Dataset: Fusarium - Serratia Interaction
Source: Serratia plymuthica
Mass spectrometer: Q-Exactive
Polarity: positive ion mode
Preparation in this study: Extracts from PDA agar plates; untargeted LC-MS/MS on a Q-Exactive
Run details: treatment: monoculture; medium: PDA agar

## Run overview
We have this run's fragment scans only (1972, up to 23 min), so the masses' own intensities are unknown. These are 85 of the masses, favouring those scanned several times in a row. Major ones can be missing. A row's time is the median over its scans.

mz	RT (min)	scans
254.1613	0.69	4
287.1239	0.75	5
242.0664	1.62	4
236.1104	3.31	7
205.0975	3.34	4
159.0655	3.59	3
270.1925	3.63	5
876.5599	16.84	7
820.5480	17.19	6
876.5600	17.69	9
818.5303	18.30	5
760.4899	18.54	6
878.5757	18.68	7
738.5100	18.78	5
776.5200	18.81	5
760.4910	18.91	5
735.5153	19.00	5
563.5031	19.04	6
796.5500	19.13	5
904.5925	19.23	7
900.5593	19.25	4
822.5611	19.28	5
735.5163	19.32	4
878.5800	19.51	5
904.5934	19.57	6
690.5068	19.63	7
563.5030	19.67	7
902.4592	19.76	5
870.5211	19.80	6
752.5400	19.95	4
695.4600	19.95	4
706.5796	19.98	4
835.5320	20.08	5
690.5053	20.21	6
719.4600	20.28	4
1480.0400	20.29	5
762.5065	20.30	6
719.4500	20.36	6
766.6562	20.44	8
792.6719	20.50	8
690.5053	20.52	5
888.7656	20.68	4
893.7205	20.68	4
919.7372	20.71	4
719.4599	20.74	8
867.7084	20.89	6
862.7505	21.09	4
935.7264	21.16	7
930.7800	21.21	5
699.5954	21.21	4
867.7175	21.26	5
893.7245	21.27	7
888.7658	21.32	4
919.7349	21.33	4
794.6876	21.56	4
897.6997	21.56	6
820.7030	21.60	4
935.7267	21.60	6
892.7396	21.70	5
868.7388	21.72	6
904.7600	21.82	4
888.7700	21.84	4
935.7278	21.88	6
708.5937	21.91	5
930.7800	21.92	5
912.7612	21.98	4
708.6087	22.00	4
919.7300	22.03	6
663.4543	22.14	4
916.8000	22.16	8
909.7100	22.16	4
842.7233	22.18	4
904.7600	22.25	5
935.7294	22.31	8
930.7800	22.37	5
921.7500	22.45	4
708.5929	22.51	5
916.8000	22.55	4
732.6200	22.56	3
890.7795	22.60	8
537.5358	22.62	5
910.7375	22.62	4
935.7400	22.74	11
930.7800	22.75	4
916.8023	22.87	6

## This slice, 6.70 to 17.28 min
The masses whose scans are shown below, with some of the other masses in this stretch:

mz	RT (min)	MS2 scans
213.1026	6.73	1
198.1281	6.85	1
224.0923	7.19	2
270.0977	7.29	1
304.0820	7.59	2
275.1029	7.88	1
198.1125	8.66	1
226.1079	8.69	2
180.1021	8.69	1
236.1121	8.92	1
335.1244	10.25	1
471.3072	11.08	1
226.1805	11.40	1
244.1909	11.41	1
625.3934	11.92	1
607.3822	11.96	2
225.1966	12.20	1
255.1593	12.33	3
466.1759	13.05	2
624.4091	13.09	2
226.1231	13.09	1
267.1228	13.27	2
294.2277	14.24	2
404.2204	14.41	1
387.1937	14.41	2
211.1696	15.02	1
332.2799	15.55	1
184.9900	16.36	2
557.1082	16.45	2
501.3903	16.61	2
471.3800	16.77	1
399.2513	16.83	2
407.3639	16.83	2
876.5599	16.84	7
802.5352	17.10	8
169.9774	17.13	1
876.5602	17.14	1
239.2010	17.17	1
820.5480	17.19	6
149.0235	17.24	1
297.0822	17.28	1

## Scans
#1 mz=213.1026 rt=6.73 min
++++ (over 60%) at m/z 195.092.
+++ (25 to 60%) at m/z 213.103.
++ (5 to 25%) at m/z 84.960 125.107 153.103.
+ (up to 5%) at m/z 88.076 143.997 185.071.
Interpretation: Ion C13H13N2O+, likely [M+H]+ of C13H12N2O; structure open. Estimated probability 0.95.
Structure candidates for C13H12N2O [M+H]+, most likely first: Cordysinin C, CC(O)c1nccc2c1[nH]c1ccccc12 (13%); 2-(9H-beta-Carbolin-1-yl)ethanol, OCCc1nccc2c1[nH]c1ccccc12 (6%); 1-(1H-perimidin-2-yl)ethanol, CC(O)C1=Nc2cccc3cccc(c23)N1 (4%); 1-(9H-pyrido[3,4-b]indol-3-yl)ethanol, CC(O)c1cc2c(cn1)[nH]c1ccccc12 (3%); none of these (74%)
Peaks: 195.092 = C13H11N2+ (H2O lost); 213.103 = precursor

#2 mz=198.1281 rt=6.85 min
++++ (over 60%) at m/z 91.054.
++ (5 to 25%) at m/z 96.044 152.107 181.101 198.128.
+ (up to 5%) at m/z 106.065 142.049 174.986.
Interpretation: Ion formula C14H16N+; adduct and structure open. Estimated probability 1.00. Class: Benzene and substituted derivatives.
Peaks: 91.054 = C7H7+; 181.101 = C14H13+ (NH3 lost); 198.128 = precursor

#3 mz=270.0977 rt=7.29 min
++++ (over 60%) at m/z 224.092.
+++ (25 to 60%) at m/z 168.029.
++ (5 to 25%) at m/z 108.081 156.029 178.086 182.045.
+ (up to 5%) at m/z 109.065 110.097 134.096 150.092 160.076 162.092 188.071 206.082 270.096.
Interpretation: Ion C12H16NO6+, likely [M+H]+ of C12H15NO6; structure open. Estimated probability 0.99. Class: Carboxylic acids and derivatives.
Structure candidates for C12H15NO6 [M+H]+, most likely first: CC(C)CC(NC(=O)c1ccc(C(=O)O)o1)C(=O)O (in silico) (9%); CC(C)CC(C(=O)O)N1C(=O)C=C(C(=O)O)CC1=O (7%); CC(C)CC(NC(=O)c1cc(=O)c(O)co1)C(=O)O (in silico) (7%); none of these (77%)
Peaks: 108.081 = C7H10N+; 156.029 = C6H6NO4+; 168.029 = C7H6NO4+; 178.086 = C10H12NO2+ (C2H4O4 lost); 182.045 = C8H8NO4+ (C4H8O2 lost); 224.092 = C11H14NO4+ (CH2O2 lost); 270.096 = precursor

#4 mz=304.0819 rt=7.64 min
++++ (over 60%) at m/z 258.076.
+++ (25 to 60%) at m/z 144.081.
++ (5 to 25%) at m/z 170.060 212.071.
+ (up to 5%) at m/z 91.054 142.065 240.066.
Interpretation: Ion C15H14NO6+, likely [M+H]+ of C15H13NO6; structure open. Estimated probability 0.98.
Peaks: 144.081 = C10H10N+; 170.060 = C11H8NO+; 212.071 = C13H10NO2+ (C2H4O4 lost); 258.076 = C14H12NO4+ (CH2O2 lost)

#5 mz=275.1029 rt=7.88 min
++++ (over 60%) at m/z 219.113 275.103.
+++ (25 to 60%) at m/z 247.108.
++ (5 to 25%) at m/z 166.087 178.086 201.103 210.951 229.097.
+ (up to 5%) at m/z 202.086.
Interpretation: Ion C14H15N2O4+, likely [M+H]+ of C14H14N2O4; structure open. Estimated probability 0.85.
Peaks: 166.087 = C9H12NO2+; 178.086 = C10H12NO2+ (C4H3NO2 lost); 201.103 = C12H13N2O+ (C2H2O3 lost); 219.113 = C12H15N2O2+ (C2O2 lost); 229.097 = C13H13N2O2+ (CH2O2 lost); 247.108 = C13H15N2O3+ (CO lost); 275.103 = precursor

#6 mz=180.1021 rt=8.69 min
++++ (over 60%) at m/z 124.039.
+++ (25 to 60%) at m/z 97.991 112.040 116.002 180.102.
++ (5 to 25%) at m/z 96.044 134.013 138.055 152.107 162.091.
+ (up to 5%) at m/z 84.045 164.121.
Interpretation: Ion formula C10H14NO2+; adduct and structure open. Possibly formed in the source. Estimated probability 0.99.
Peaks: 84.045 = C4H6NO+ (C6H8O lost); 96.044 = C5H6NO+ (C5H8O lost); 112.040 = C5H6NO2+ (C5H8 lost); 124.039 = C6H6NO2+ (C4H8 lost); 138.055 = C7H8NO2+ (C3H6 lost); 152.107 = C9H14NO+ (CO lost); 162.091 = C10H12NO+ (H2O lost); 180.102 = precursor

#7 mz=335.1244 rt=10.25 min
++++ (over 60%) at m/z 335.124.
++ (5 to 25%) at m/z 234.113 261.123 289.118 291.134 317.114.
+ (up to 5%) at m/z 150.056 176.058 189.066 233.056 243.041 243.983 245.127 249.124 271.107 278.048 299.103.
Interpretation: Ion C16H19N2O6+, likely [M+H]+ of C16H18N2O6; structure open. Estimated probability 0.96.
Peaks: 150.056 = C8H8NO2+; 189.066 = C10H9N2O2+; 233.056 = C11H9N2O4+; 234.113 = C13H16NO3+; 249.124 = C13H17N2O3+ (C3H2O3 lost); 261.123 = C14H17N2O3+ (C2H2O3 lost); 271.107 = C15H15N2O3+ (CH2O2 + H2O lost); 289.118 = C15H17N2O4+ (CH2O2 lost); 291.134 = C15H19N2O4+ (CO2 lost); 299.103 = C16H15N2O4+ (2 H2O lost); 317.114 = C16H17N2O5+ (H2O lost); 335.124 = precursor

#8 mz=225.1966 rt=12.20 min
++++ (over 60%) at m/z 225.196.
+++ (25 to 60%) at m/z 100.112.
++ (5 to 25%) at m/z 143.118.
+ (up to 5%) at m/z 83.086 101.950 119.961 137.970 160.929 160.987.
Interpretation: Dicyclohexylurea, O=C(NC1CCCCC1)NC1CCCCC1; C13H24N2O, [M+H]+. No standard was run. Estimated probability 0.96. Class: Organic carbonic acids and derivatives.
Structure candidates for C13H24N2O [M+H]+, most likely first: Dicyclohexylurea, O=C(NC1CCCCC1)NC1CCCCC1 (96%); none of these (4%)
Peaks: 83.086 = C6H11+; 100.112 = C6H14N+; 143.118 = C7H15N2O+ (C6H10 lost); 225.196 = precursor

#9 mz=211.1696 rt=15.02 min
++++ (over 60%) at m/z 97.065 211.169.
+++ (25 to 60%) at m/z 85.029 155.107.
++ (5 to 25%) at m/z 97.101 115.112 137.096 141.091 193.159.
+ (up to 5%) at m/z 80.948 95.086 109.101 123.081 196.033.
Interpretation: Ion formula C13H23O2+; adduct and structure open. Estimated probability 1.00.
Peaks: 85.029 = C4H5O2+; 97.065 = C6H9O+; 97.101 = C7H13+; 115.112 = C7H15O+ (C6H8O lost); 123.081 = C8H11O+ (C5H12O lost); 137.096 = C9H13O+ (C4H10O lost); 141.091 = C8H13O2+ (C5H10 lost); 155.107 = C9H15O2+ (C4H8 lost); 193.159 = C13H21O+ (H2O lost); 211.169 = precursor

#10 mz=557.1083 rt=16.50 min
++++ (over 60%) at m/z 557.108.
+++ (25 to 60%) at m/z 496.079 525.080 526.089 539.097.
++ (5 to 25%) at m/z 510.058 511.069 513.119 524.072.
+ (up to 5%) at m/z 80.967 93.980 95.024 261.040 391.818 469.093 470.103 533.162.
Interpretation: Ion formula C30H21O11+; adduct and structure open. Estimated probability 0.91.
Peaks: 261.040 = C13H9O6+; 469.093 = C27H17O8+ (C3H4O3 lost); 496.079 = C28H16O9+•; 511.069 = C28H15O10+ (C2H6O lost); 513.119 = C29H21O9+ (CO2 lost); 524.072 = C29H16O10+•; 525.080 = C29H17O10+ (CH4O lost); 526.089 = C29H18O10+•; 539.097 = C30H19O10+ (H2O lost); 557.108 = precursor

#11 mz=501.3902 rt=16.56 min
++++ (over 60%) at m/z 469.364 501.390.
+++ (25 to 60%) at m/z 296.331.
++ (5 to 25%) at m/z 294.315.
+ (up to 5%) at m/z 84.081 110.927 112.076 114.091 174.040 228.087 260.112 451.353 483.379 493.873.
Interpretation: Ion C27H53N2O6+, likely [M+H]+ of C27H52N2O6; structure open. Estimated probability 0.91.
Peaks: 294.315 = C20H40N+; 296.331 = C20H42N+; 469.364 = C26H49N2O5+ (CH4O lost); 483.379 = C27H51N2O5+ (H2O lost); 501.390 = precursor

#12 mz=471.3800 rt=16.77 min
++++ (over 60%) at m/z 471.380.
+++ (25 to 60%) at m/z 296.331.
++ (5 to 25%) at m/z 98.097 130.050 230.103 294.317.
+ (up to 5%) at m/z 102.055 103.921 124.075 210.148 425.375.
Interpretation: Ion C26H51N2O5+, likely [M+H]+ of C26H50N2O5; structure open. Estimated probability 0.96. Class: Carboxylic acids and derivatives.
Peaks: 98.097 = C6H12N+; 102.055 = C4H8NO2+; 130.050 = C5H8NO3+; 230.103 = C10H16NO5+; 296.331 = C20H42N+; 425.375 = C25H49N2O3+ (CH2O2 lost); 471.380 = precursor

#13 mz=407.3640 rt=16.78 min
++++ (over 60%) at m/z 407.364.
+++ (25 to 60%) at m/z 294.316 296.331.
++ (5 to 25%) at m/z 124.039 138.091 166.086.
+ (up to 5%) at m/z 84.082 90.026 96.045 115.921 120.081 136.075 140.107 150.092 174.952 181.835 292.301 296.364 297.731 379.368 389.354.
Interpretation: Ion C25H47N2O2+, likely [M+H]+ of C25H46N2O2; structure open. Estimated probability 0.85.
Structure candidates for C25H46N2O2 [M+H]+, most likely first: CCCCCCCCCCCCCCCCNCCCCNc1c(C)c(=O)c1=O (in silico) (13%); none of these (87%)
Peaks: 124.039 = C6H6NO2+; 138.091 = C8H12NO+; 150.092 = C9H12NO+; 166.086 = C9H12NO2+; 294.316 = C20H40N+; 296.331 = C20H42N+; 389.354 = C25H45N2O+ (H2O lost); 407.364 = precursor

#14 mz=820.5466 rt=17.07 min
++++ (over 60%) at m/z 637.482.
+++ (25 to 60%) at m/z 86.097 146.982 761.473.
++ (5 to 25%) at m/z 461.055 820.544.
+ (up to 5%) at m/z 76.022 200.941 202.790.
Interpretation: Ion C44H80NNaO9P+, likely [M+Na]+ of C44H80NO9P; structure open. Estimated probability 0.72.
Peaks: 86.097 = C5H12N+; 146.982 = C2H5NaO4P+; 761.473 = C41H71NaO9P+ (C3H9N lost); 820.544 = precursor

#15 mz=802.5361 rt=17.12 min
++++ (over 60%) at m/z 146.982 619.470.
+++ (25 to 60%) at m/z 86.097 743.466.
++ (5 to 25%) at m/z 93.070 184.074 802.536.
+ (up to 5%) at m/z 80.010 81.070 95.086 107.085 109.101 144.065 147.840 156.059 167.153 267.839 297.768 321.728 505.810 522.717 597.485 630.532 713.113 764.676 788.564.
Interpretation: Ion C44H78NNaO8P+, likely [M+Na]+ of C44H78NO8P; structure open. Estimated probability 0.91. Class: Glycerophospholipids.
Peaks: 81.070 = C6H9+; 86.097 = C5H12N+; 93.070 = C7H9+; 95.086 = C7H11+; 109.101 = C8H13+; 146.982 = C2H5NaO4P+; 743.466 = C41H69NaO8P+ (C3H9N lost); 802.536 = precursor

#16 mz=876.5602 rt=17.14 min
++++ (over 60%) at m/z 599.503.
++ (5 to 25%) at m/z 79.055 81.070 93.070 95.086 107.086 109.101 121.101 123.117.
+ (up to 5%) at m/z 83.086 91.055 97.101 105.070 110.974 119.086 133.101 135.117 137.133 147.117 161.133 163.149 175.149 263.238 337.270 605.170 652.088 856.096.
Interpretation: PI 36:4, C45H79O13P, [M+NH4]+; phosphatidylinositol by its class-specific fragments.
Peaks: 79.055 = C6H7+; 81.070 = C6H9+; 93.070 = C7H9+; 95.086 = C7H11+; 107.086 = C8H11+; 109.101 = C8H13+; 121.101 = C9H13+; 123.117 = C9H15+; 147.117 = C11H15+; 263.238 = C18H31O+; 599.503 = C39H67O4+

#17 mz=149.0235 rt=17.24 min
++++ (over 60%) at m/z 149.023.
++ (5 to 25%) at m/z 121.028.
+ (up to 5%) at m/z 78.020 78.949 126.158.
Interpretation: Ion formula C8H5O3+; adduct and structure open. Estimated probability 0.98.
Peaks: 121.028 = C7H5O2+ (CO lost); 149.023 = precursor

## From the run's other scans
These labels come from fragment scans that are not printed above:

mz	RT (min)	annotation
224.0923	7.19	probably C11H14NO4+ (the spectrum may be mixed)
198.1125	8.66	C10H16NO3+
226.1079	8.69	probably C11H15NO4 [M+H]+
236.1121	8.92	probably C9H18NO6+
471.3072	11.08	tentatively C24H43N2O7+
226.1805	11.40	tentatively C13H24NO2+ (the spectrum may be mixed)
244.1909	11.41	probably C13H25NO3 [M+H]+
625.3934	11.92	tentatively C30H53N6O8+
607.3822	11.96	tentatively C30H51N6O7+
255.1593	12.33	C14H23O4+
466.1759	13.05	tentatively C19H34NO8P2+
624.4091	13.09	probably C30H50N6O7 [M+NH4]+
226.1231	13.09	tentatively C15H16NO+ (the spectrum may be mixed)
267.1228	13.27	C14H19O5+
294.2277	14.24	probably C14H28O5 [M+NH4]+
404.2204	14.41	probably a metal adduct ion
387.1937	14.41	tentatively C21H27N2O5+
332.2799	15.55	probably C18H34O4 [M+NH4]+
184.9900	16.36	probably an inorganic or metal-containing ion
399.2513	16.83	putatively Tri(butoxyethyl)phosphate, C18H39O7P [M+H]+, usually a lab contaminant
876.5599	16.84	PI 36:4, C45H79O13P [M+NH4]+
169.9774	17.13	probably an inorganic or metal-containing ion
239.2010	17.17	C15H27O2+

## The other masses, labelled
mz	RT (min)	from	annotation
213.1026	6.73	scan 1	probably C13H12N2O [M+H]+
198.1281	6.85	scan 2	C14H16N+
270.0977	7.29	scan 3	probably C12H15NO6 [M+H]+
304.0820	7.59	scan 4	probably C15H13NO6 [M+H]+
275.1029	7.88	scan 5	probably C14H14N2O4 [M+H]+
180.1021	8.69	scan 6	C10H14NO2+
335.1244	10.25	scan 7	probably C16H18N2O6 [M+H]+
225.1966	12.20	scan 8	Dicyclohexylurea, C13H24N2O [M+H]+, usually a lab contaminant
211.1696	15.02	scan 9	C13H23O2+
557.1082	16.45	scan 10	C30H21O11+
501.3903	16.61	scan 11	probably C27H52N2O6 [M+H]+
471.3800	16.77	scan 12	probably C26H50N2O5 [M+H]+
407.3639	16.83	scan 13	probably C25H46N2O2 [M+H]+
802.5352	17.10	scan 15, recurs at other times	probably C44H78NO8P [M+Na]+ (perhaps background, or a peak's tail)
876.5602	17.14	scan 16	PI 36:4, C45H79O13P [M+NH4]+
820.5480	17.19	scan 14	probably C44H80NO9P [M+Na]+
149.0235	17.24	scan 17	C8H5O3+
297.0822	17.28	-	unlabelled